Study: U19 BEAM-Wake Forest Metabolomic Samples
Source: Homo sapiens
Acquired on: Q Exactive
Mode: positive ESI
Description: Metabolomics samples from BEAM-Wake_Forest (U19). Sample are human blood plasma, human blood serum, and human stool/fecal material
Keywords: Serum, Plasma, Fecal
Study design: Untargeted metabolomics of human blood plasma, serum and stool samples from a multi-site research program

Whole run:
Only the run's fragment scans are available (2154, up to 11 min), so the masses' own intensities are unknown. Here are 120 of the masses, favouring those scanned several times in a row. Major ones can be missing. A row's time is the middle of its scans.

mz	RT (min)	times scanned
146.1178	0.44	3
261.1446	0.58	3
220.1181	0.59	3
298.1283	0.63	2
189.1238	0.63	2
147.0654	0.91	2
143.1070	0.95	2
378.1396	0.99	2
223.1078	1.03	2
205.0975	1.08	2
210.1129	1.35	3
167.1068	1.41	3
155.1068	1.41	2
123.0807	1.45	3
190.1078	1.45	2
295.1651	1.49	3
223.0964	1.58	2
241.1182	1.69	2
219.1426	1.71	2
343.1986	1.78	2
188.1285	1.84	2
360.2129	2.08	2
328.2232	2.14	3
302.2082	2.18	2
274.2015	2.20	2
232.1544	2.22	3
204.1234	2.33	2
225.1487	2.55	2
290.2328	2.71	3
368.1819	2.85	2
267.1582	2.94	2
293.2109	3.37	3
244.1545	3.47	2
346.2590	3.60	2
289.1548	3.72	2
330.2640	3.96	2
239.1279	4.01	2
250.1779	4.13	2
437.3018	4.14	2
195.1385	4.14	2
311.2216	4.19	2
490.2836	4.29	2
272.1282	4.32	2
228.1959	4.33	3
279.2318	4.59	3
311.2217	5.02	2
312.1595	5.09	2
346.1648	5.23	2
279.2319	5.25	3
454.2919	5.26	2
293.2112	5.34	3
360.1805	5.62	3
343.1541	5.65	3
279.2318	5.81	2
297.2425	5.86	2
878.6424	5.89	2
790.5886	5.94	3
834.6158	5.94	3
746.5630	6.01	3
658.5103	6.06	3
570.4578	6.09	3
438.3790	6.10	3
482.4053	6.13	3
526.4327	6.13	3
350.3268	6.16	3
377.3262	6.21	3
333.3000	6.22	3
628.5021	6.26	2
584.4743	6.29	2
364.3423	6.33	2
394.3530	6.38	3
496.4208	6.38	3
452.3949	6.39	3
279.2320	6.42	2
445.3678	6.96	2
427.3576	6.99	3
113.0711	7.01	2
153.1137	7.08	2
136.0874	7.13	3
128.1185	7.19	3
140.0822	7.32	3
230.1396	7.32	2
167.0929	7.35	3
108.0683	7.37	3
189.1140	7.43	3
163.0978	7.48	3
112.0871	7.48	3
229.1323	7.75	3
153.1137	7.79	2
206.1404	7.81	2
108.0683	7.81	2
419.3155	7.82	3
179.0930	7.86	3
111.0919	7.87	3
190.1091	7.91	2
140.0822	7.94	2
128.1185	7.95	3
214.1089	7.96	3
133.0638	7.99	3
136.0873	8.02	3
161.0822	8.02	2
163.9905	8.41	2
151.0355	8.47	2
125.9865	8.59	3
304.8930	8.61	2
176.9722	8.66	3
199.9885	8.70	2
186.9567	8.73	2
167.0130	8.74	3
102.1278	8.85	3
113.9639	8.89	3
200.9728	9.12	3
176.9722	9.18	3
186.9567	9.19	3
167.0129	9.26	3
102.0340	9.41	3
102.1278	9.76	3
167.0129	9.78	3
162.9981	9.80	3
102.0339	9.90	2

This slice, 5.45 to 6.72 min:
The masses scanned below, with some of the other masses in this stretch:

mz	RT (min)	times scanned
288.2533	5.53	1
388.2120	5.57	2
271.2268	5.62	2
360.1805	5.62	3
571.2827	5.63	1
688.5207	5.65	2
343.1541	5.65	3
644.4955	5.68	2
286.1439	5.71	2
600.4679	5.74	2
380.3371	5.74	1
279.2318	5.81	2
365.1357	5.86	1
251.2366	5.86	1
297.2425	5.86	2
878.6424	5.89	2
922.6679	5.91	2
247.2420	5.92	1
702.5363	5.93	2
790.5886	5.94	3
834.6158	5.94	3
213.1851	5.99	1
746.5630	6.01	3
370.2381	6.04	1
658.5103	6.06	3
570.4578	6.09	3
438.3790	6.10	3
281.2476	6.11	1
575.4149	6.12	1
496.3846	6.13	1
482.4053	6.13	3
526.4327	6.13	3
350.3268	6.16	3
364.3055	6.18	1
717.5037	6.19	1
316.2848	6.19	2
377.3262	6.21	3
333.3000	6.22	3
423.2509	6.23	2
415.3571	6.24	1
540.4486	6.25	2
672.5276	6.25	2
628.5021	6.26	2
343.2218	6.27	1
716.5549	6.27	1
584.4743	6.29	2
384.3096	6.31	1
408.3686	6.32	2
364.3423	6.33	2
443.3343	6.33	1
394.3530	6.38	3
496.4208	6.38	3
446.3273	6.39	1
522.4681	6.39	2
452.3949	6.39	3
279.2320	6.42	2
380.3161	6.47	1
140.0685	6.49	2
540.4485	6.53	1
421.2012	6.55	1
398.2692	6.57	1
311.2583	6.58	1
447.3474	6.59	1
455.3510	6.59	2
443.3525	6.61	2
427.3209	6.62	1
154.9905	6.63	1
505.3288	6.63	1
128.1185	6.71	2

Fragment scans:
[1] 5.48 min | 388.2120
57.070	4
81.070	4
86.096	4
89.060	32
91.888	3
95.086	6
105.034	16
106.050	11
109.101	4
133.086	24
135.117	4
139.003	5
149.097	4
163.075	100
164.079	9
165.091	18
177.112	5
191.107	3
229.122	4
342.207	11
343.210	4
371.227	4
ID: Ion formula probably C22H30NO5+.
Fragment ions:
57.070 C4H9+
81.070 C6H9+
95.086 C7H11+
105.034 C7H5O+
135.117 C10H15+
163.075 C10H11O2+
165.091 C10H13O2+
342.207 C21H28NO3+ (CH2O2 lost)

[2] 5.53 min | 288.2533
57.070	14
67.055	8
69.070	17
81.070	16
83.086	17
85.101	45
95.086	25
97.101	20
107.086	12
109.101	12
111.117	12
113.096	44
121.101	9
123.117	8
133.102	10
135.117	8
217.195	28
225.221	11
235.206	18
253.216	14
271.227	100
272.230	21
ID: C16H34NO3+; most likely C16H30O3 as [M+NH4]+. No structure assigned. Likely class: Fatty Acyls.
Fragment ions:
57.070 C4H9+
67.055 C5H7+
69.070 C5H9+
81.070 C6H9+
83.086 C6H11+
85.101 C6H13+
95.086 C7H11+
97.101 C7H13+
107.086 C8H11+
109.101 C8H13+
111.117 C8H15+
113.096 C7H13O+
121.101 C9H13+
123.117 C9H15+
133.102 C10H13+
135.117 C10H15+
217.195 C16H25+
225.221 C15H29O+ (CH5NO2 lost)
235.206 C16H27O+ (2 H2O + NH3 lost)
253.216 C16H29O2+ (H2O + NH3 lost)
271.227 C16H31O3+ (NH3 lost)

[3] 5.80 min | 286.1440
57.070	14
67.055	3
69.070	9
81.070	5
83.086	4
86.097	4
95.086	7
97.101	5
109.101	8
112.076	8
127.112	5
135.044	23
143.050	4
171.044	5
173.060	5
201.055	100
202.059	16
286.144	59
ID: Tentative: Piperine (C17H19NO3, [M+H]+), O=C(C=CC=Cc1ccc2c(c1)OCO2)N1CCCCC1, or a close isomer.
Fragment ions:
69.070 C5H9+
86.097 C5H12N+
112.076 C6H10NO+
135.044 C8H7O2+
143.050 C10H7O+
171.044 C11H7O2+
173.060 C11H9O2+
201.055 C12H9O3+ (C5H11N lost)
286.144 C17H20NO3+ precursor

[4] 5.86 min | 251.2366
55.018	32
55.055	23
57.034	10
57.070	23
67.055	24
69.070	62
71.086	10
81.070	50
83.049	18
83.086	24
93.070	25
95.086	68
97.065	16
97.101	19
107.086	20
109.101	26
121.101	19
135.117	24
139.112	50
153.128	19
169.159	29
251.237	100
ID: Composition C17H31O+; not identified further.
Fragment ions:
55.018 C3H3O+
55.055 C4H7+
57.034 C3H5O+
57.070 C4H9+
67.055 C5H7+
69.070 C5H9+
71.086 C5H11+
81.070 C6H9+
83.049 C5H7O+
83.086 C6H11+
93.070 C7H9+
95.086 C7H11+
97.065 C6H9O+
97.101 C7H13+
107.086 C8H11+
109.101 C8H13+
121.101 C9H13+
135.117 C10H15+
139.112 C9H15O+
153.128 C10H17O+ (C7H14 lost)
169.159 C11H21O+ (C6H10 lost)
251.237 C17H31O+ precursor

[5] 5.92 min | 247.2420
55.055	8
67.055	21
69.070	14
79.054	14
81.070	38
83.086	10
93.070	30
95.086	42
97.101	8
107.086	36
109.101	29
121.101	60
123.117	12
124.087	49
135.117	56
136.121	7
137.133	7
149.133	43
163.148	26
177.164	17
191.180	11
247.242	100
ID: Composition C18H31+; not identified further.
Fragment ions:
55.055 C4H7+
67.055 C5H7+
69.070 C5H9+
79.054 C6H7+
81.070 C6H9+
83.086 C6H11+
93.070 C7H9+
95.086 C7H11+
97.101 C7H13+
107.086 C8H11+
109.101 C8H13+
121.101 C9H13+
123.117 C9H15+
135.117 C10H15+
137.133 C10H17+
149.133 C11H17+ (C7H14 lost)
163.148 C12H19+ (C6H12 lost)
177.164 C13H21+ (C5H10 lost)
191.180 C14H23+ (C4H8 lost)
247.242 C18H31+ precursor

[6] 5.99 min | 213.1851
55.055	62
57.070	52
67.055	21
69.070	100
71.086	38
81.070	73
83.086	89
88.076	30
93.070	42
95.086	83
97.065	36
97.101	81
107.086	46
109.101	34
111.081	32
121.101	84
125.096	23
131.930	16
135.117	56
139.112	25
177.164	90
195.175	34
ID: Composition C13H25O2+; not identified further.
Fragment ions:
55.055 C4H7+
57.070 C4H9+
67.055 C5H7+
69.070 C5H9+
71.086 C5H11+
81.070 C6H9+
83.086 C6H11+
93.070 C7H9+
95.086 C7H11+
97.065 C6H9O+
97.101 C7H13+
107.086 C8H11+
109.101 C8H13+
111.081 C7H11O+
125.096 C8H13O+ (C5H12O lost)
135.117 C10H15+
139.112 C9H15O+ (C4H10O lost)
177.164 C13H21+ (2 H2O lost)
195.175 C13H23O+ (H2O lost)
Possible structures (probability):
13-Hydroxytridecanoic acid, O=C(O)CCCCCCCCCCCCO as [M+H-H2O]+ (4%)
delta-Tridecalactone, CCCCCCCCC1CCCC(=O)O1 as [M+H]+ (4%)
8-hydroxytridecanoic acid, CCCCCC(O)CCCCCCC(=O)O as [M+H-H2O]+ (3%)
none of these (89%)

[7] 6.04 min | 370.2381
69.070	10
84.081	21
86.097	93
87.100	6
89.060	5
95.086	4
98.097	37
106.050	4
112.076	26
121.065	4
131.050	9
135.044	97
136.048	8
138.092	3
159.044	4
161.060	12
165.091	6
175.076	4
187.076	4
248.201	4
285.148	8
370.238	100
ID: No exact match. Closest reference: Piperolein B, O=C(CCCCCCC=Cc1ccc2c(c1)OCO2)N1CCCCC1 ([M+H]+ 344.2220), shifted by +26.0157 (+C2H2). Ion C23H32NO3+, neutral C23H31NO3. Treat the relationship as a lead only.
Fragment ions:
69.070 C5H9+
84.081 C5H10N+
86.097 C5H12N+
95.086 C7H11+
98.097 C6H12N+
112.076 C6H10NO+
121.065 C8H9O+
131.050 C9H7O+
135.044 C8H7O2+
138.092 C8H12NO+
161.060 C10H9O2+
175.076 C11H11O2+
187.076 C12H11O2+
248.201 C16H26NO+
285.148 C18H21O3+ (C5H11N lost)
370.238 C23H32NO3+ precursor

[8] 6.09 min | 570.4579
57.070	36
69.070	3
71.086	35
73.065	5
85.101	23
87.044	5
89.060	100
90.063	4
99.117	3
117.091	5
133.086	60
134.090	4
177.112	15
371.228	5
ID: [M+NH4]+ of C29H60O9; a weak lead is CCCCCCCCCCCCCOCCOCCOCCOCCOCCOCCOCCOCCO or something close to it. Likely class: Organooxygen compounds.
Fragment ions:
57.070 C4H9+
71.086 C5H11+
73.065 C4H9O+
85.101 C6H13+
87.044 C4H7O2+
89.060 C4H9O2+
117.091 C6H13O2+
133.086 C6H13O3+
177.112 C8H17O4+
371.228 C16H35O9+
Possible structures for C29H60O9 [M+NH4]+ (probability):
CCCCCCCCCCCCCOCCOCCOCCOCCOCCOCCOCCOCCO (41%)
CC(C)CCCCCCCCCCOCCOCCOCCOCCOCCOCCOCCOCCO (10%)
none of these (49%)

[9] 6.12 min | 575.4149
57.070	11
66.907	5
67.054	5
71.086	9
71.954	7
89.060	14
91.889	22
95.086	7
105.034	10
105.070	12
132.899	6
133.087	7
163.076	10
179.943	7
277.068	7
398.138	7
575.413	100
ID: Comes out with scan 8, and the two masses fit one molecule, C29H60O9, as [M+NH4]+ there and [M+Na]+ here. That would make the ion C29H60NaO9+.
Fragment ions:
57.070 C4H9+
67.054 C5H7+
71.086 C5H11+
89.060 C4H9O2+
95.086 C7H11+
105.034 C7H5O+
105.070 C8H9+
133.087 C6H13O3+
163.076 C10H11O2+
575.413 C29H60NaO9+ precursor

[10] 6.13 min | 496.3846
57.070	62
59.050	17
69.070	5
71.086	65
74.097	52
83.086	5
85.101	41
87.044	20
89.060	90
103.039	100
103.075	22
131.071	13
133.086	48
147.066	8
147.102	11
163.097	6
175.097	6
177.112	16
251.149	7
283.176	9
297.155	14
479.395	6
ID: Composition C25H54NO8+; not identified further. Likely class: Carboxylic acids and derivatives.
Fragment ions:
57.070 C4H9+
59.050 C3H7O+
69.070 C5H9+
71.086 C5H11+
83.086 C6H11+
85.101 C6H13+
87.044 C4H7O2+
89.060 C4H9O2+
103.039 C4H7O3+
103.075 C5H11O2+
131.071 C6H11O3+
133.086 C6H13O3+
147.066 C6H11O4+
147.102 C7H15O3+
163.097 C7H15O4+
175.097 C8H15O4+
177.112 C8H17O4+
251.149 C11H23O6+
283.176 C12H27O7+
297.155 C12H25O8+

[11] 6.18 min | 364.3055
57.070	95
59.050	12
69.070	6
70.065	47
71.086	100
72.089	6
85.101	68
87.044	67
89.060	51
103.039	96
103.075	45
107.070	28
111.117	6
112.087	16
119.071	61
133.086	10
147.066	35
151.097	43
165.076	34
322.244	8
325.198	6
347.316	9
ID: Composition C19H42NO5+; not identified further.
Fragment ions:
57.070 C4H9+
59.050 C3H7O+
69.070 C5H9+
71.086 C5H11+
85.101 C6H13+
87.044 C4H7O2+
103.039 C4H7O3+
103.075 C5H11O2+
107.070 C4H11O3+
111.117 C8H15+
119.071 C5H11O3+
147.066 C6H11O4+
151.097 C6H15O4+
165.076 C6H13O5+

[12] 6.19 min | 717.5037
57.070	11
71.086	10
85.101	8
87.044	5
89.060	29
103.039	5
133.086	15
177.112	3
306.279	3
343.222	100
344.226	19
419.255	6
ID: Small ions: 133.086 C6H13O3+, 89.060 C4H9O2+, 85.101 C6H13+, 71.086 C5H11+, 57.070 C4H9+. Often a marker: 89.060 (polyethylene glycol unit); isomers are possible. No confident formula. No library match.

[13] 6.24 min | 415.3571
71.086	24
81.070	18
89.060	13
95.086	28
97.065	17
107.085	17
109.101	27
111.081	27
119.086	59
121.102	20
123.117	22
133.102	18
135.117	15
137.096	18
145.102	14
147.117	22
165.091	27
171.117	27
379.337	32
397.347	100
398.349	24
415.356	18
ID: Composition C28H47O2+; not identified further. Likely class: Steroids and steroid derivatives.
Fragment ions:
71.086 C5H11+
81.070 C6H9+
95.086 C7H11+
97.065 C6H9O+
107.085 C8H11+
109.101 C8H13+
111.081 C7H11O+
119.086 C9H11+
121.102 C9H13+
123.117 C9H15+
133.102 C10H13+
135.117 C10H15+
137.096 C9H13O+
145.102 C11H13+
147.117 C11H15+
165.091 C10H13O2+
171.117 C13H15+
379.337 C28H43+ (2 H2O lost)
397.347 C28H45O+ (H2O lost)
415.356 C28H47O2+ precursor

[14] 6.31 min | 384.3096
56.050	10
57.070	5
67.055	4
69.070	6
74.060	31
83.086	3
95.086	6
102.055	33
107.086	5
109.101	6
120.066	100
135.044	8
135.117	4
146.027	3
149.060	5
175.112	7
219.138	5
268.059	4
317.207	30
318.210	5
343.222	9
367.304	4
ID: Composition C22H42NO4+; not identified further. Likely class: Carboxylic acids and derivatives.
Fragment ions:
56.050 C3H6N+
57.070 C4H9+
69.070 C5H9+
74.060 C3H8NO+
95.086 C7H11+
102.055 C4H8NO2+
107.086 C8H11+
109.101 C8H13+
120.066 C4H10NO3+
135.044 C8H7O2+
149.060 C9H9O2+
175.112 C12H15O+

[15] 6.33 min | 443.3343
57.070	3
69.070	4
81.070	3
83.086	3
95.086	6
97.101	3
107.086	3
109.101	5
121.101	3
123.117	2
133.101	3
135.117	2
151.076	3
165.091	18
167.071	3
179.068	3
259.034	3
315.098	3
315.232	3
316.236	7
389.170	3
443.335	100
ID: C23H48NaO6+; most likely C23H48O6 as [M+Na]+. No structure assigned. Likely class: Organooxygen compounds. Another ion of the same compound would help confirm this.
Fragment ions:
57.070 C4H9+
69.070 C5H9+
81.070 C6H9+
83.086 C6H11+
95.086 C7H11+
97.101 C7H13+
107.086 C8H11+
109.101 C8H13+
121.101 C9H13+
123.117 C9H15+
133.101 C10H13+
135.117 C10H15+
151.076 C9H11O2+
165.091 C10H13O2+
443.335 C23H48NaO6+ precursor

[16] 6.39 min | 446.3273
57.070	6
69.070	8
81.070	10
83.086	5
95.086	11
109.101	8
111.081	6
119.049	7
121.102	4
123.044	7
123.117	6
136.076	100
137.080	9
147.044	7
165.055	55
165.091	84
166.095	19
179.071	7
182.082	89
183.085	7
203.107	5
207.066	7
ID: Lipid FA 18:1 amide of tyrosine (C27H43NO4, [M+H]+), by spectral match. The chain is known only by its carbons and double bonds. (N-acyl amide).
Fragment ions:
57.070 C4H9+
69.070 C5H9+
81.070 C6H9+
83.086 C6H11+
95.086 C7H11+
109.101 C8H13+
119.049 C8H7O+
121.102 C9H13+
123.044 C7H7O2+
123.117 C9H15+
136.076 C8H10NO+
147.044 C9H7O2+
165.055 C9H9O3+
165.091 C10H13O2+
182.082 C9H12NO3+

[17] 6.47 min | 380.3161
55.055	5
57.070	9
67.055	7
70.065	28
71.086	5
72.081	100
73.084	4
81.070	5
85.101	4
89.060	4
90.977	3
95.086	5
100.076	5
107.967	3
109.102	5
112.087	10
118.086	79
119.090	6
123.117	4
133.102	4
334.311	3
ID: C23H42NO3+; most likely C23H41NO3 as [M+H]+. No structure assigned. Likely class: Carboxylic acids and derivatives.
Fragment ions:
55.055 C4H7+
57.070 C4H9+
67.055 C5H7+
70.065 C4H8N+
71.086 C5H11+
72.081 C4H10N+
81.070 C6H9+
95.086 C7H11+
100.076 C5H10NO+
109.102 C8H13+
118.086 C5H12NO2+

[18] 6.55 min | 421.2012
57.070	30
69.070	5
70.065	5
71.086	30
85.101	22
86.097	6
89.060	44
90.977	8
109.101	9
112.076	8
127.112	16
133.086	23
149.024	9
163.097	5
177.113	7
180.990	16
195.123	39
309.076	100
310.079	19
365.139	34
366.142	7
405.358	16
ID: Ion formula probably C26H29O5+.
Fragment ions:
57.070 C4H9+
69.070 C5H9+
71.086 C5H11+
85.101 C6H13+
109.101 C8H13+
127.112 C8H15O+
149.024 C8H5O3+
163.097 C7H15O4+
195.123 C8H19O5+
309.076 C18H13O5+
365.139 C22H21O5+ (C4H8 lost)
Possible structures for C26H28O5 [M+H]+ (probability):
COc1ccc(-c2coc3c(CC=C(C)C)c(O)c(CC=C(C)C)c(O)c3c2=O)cc1 (14%)
none of these (86%)

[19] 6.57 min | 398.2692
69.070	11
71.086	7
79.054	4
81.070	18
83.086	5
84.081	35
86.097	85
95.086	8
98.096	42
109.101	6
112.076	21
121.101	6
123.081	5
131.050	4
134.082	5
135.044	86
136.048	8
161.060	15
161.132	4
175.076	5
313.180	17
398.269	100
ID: C25H36NO3+; most likely C25H35NO3 as [M+H]+. No structure assigned. Likely class: Benzodioxoles.
Fragment ions:
69.070 C5H9+
71.086 C5H11+
79.054 C6H7+
81.070 C6H9+
83.086 C6H11+
84.081 C5H10N+
86.097 C5H12N+
95.086 C7H11+
98.096 C6H12N+
109.101 C8H13+
112.076 C6H10NO+
121.101 C9H13+
123.081 C8H11O+
131.050 C9H7O+
134.082 C5H12NO3+
135.044 C8H7O2+
161.060 C10H9O2+
161.132 C12H17+
175.076 C11H11O2+
313.180 C20H25O3+ (C5H11N lost)
398.269 C25H36NO3+ precursor
Possible structures for C25H35NO3 [M+H]+ (probability):
O=C(C=CCCCCCCCCC=Cc1ccc2c(c1)OCO2)N1CCCCC1 (48%)
none of these (52%)

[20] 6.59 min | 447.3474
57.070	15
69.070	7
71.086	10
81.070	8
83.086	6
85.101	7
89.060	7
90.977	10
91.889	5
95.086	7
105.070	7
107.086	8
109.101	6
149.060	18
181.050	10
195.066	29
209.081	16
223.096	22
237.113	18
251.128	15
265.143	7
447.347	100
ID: Ion formula probably C28H47O4+.
Fragment ions:
57.070 C4H9+
69.070 C5H9+
71.086 C5H11+
81.070 C6H9+
83.086 C6H11+
85.101 C6H13+
95.086 C7H11+
105.070 C8H9+
107.086 C8H11+
109.101 C8H13+
149.060 C9H9O2+
181.050 C9H9O4+
195.066 C10H11O4+
209.081 C11H13O4+
223.096 C12H15O4+
237.113 C13H17O4+
251.128 C14H19O4+
265.143 C15H21O4+
447.347 C28H47O4+ precursor

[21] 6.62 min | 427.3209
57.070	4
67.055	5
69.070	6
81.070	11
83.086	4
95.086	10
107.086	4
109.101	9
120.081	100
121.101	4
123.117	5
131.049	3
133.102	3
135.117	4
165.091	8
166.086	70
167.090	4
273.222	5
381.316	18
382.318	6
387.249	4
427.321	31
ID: Losses from the precursor: CH2O2 to 381.316. Small ions: 166.086 C9H12NO2+, 165.091 C10H13O2+, 123.117 C9H15+, 120.081 C8H10N+, 109.101 C8H13+, 95.086 C7H11+, 81.070 C6H9+, 69.070 C5H9+. Often a marker: 120.081 (phenylalanine immonium); isomers are possible. No confident formula. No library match.

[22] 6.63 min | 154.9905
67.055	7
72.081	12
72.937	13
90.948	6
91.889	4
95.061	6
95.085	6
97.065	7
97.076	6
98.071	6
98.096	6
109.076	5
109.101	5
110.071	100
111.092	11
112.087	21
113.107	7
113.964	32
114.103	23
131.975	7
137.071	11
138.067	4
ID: Probably not a sample metabolite as such: iron adduct ion, FeC4H7N2O+. This scan alone may not settle the call.

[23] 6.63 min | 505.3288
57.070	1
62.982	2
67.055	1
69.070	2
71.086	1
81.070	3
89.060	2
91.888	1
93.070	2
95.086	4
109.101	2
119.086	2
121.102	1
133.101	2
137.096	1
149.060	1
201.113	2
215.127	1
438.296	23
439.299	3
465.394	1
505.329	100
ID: Composition C31H46NaO4+; not identified further. Another ion of the same compound would help confirm this.

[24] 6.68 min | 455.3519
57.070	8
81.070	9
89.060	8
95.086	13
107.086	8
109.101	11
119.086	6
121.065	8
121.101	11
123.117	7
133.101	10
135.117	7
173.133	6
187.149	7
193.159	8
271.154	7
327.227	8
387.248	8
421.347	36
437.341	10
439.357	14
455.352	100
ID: C30H47O3+; most likely C30H46O3 as [M+H]+. No structure assigned.
Fragment ions:
57.070 C4H9+
81.070 C6H9+
95.086 C7H11+
107.086 C8H11+
109.101 C8H13+
119.086 C9H11+
121.065 C8H9O+
121.101 C9H13+
123.117 C9H15+
133.101 C10H13+
135.117 C10H15+
173.133 C13H17+
187.149 C14H19+
193.159 C13H21O+
437.341 C30H45O2+ (H2O lost)
455.352 C30H47O3+ precursor

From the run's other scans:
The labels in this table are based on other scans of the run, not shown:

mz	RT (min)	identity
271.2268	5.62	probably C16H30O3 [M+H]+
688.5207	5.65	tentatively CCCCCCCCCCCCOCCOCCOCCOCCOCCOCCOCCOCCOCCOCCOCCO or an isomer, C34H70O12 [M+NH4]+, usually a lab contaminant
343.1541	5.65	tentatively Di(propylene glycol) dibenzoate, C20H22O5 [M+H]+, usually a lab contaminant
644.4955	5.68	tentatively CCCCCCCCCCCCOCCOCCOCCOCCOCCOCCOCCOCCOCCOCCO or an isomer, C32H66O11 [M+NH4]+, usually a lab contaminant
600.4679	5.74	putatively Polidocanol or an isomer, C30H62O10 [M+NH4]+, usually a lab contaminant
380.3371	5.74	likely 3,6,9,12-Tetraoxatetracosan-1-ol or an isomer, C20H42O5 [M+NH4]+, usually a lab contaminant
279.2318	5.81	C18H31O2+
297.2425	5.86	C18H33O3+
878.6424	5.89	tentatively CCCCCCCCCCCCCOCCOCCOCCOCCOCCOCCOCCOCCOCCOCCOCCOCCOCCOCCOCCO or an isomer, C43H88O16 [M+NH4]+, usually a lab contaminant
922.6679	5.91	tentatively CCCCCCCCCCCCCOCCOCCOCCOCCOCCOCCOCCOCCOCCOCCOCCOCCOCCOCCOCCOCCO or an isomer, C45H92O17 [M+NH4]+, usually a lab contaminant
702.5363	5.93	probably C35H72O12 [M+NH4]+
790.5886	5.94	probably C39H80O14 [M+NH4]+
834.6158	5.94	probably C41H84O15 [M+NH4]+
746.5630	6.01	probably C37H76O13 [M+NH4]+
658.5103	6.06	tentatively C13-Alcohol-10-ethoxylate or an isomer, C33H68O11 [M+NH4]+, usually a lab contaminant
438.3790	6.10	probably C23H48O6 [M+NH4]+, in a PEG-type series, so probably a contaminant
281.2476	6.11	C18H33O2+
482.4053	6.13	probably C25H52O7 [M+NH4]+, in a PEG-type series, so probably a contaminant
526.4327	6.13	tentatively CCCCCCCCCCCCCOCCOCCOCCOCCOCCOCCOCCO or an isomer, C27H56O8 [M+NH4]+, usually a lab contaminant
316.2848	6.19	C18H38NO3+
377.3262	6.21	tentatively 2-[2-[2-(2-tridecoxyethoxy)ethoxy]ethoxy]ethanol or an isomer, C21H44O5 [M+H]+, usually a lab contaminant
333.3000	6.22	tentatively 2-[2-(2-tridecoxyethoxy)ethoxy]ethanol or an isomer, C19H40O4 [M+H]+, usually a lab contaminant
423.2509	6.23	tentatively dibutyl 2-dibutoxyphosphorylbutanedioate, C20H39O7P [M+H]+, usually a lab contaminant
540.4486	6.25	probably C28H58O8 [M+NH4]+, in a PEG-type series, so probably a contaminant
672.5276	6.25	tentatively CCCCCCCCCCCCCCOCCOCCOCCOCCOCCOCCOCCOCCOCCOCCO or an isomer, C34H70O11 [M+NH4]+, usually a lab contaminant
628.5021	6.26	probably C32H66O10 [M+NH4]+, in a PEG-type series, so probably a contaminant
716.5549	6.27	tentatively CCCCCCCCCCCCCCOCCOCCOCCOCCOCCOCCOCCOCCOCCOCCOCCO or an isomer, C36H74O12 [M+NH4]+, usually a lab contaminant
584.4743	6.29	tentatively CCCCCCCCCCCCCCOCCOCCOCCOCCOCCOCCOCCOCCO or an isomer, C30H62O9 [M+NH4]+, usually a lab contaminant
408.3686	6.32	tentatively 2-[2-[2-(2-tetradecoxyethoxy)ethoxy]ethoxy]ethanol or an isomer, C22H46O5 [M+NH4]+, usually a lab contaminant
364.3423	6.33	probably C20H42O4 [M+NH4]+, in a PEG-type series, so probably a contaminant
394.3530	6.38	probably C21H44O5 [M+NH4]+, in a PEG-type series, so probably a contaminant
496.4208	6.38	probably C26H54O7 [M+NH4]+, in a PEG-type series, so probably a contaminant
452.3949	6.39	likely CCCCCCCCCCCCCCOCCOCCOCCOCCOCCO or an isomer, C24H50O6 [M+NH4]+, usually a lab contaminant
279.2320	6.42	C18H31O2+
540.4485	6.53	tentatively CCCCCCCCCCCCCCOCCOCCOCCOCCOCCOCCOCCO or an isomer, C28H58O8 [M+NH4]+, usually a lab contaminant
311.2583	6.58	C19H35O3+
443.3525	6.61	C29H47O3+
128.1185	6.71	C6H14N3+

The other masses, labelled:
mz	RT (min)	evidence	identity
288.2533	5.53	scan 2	probably C16H30O3 [M+NH4]+
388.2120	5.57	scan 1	tentatively C22H30NO5+
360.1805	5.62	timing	probably [M+NH4]+ of the molecule that gives 343.1541 (tentatively Di(propylene glycol) dibenzoate), usually a lab contaminant
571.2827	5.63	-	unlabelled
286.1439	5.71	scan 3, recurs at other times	tentatively Piperine or an isomer, C17H19NO3 [M+H]+ (perhaps background, or a peak's tail)
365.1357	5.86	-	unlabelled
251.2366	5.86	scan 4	C17H31O+
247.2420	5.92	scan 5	C18H31+
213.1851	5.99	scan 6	C13H25O2+
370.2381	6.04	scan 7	probably C23H31NO3 [M+H]+
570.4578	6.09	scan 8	tentatively CCCCCCCCCCCCCOCCOCCOCCOCCOCCOCCOCCOCCO or an isomer, C29H60O9 [M+NH4]+, usually a lab contaminant
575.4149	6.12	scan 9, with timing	probably [M+Na]+ of the molecule that gives 570.4578 (tentatively CCCCCCCCCCCCCOCCOCCOCCOCCOCCOCCOCCOCCO or an isomer), usually a lab contaminant
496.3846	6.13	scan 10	C25H54NO8+
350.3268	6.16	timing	probably [M+NH4]+ of the molecule that gives 333.3000 (tentatively 2-[2-(2-tridecoxyethoxy)ethoxy]ethanol or an isomer), usually a lab contaminant
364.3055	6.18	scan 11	C19H42NO5+
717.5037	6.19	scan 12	unlabelled
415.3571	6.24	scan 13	C28H47O2+
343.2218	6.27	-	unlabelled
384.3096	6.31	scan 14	C22H42NO4+
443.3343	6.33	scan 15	probably C23H48O6 [M+Na]+
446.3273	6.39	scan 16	putatively FA 18:1 amide of tyrosine, C27H43NO4 [M+H]+
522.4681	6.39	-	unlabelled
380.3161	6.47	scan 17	probably C23H41NO3 [M+H]+
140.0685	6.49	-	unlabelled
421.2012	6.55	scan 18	tentatively C26H29O5+
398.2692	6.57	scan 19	probably C25H35NO3 [M+H]+
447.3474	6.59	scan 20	tentatively C28H47O4+
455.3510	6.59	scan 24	probably C30H46O3 [M+H]+
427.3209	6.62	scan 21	unlabelled
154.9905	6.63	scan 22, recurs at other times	probably an iron adduct ion (perhaps background, or a peak's tail)
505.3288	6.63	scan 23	probably C31H46NaO4+

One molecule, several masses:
- At 5.65 min, 2 masses probably come from one molecule, tentatively Di(propylene glycol) dibenzoate (C20H22O5), usually a lab contaminant: 343.1541 [M+H]+ and 360.1805 [M+NH4]+.
- At 6.09 min, 2 masses probably come from one molecule, tentatively CCCCCCCCCCCCCOCCOCCOCCOCCOCCOCCOCCOCCO or an isomer (C29H60O9), usually a lab contaminant: 570.4578 [M+NH4]+ and 575.4149 [M+Na]+.
- At 6.22 min, 2 masses probably come from one molecule, tentatively 2-[2-(2-tridecoxyethoxy)ethoxy]ethanol or an isomer (C19H40O4), usually a lab contaminant: 333.3000 [M+H]+ and 350.3268 [M+NH4]+.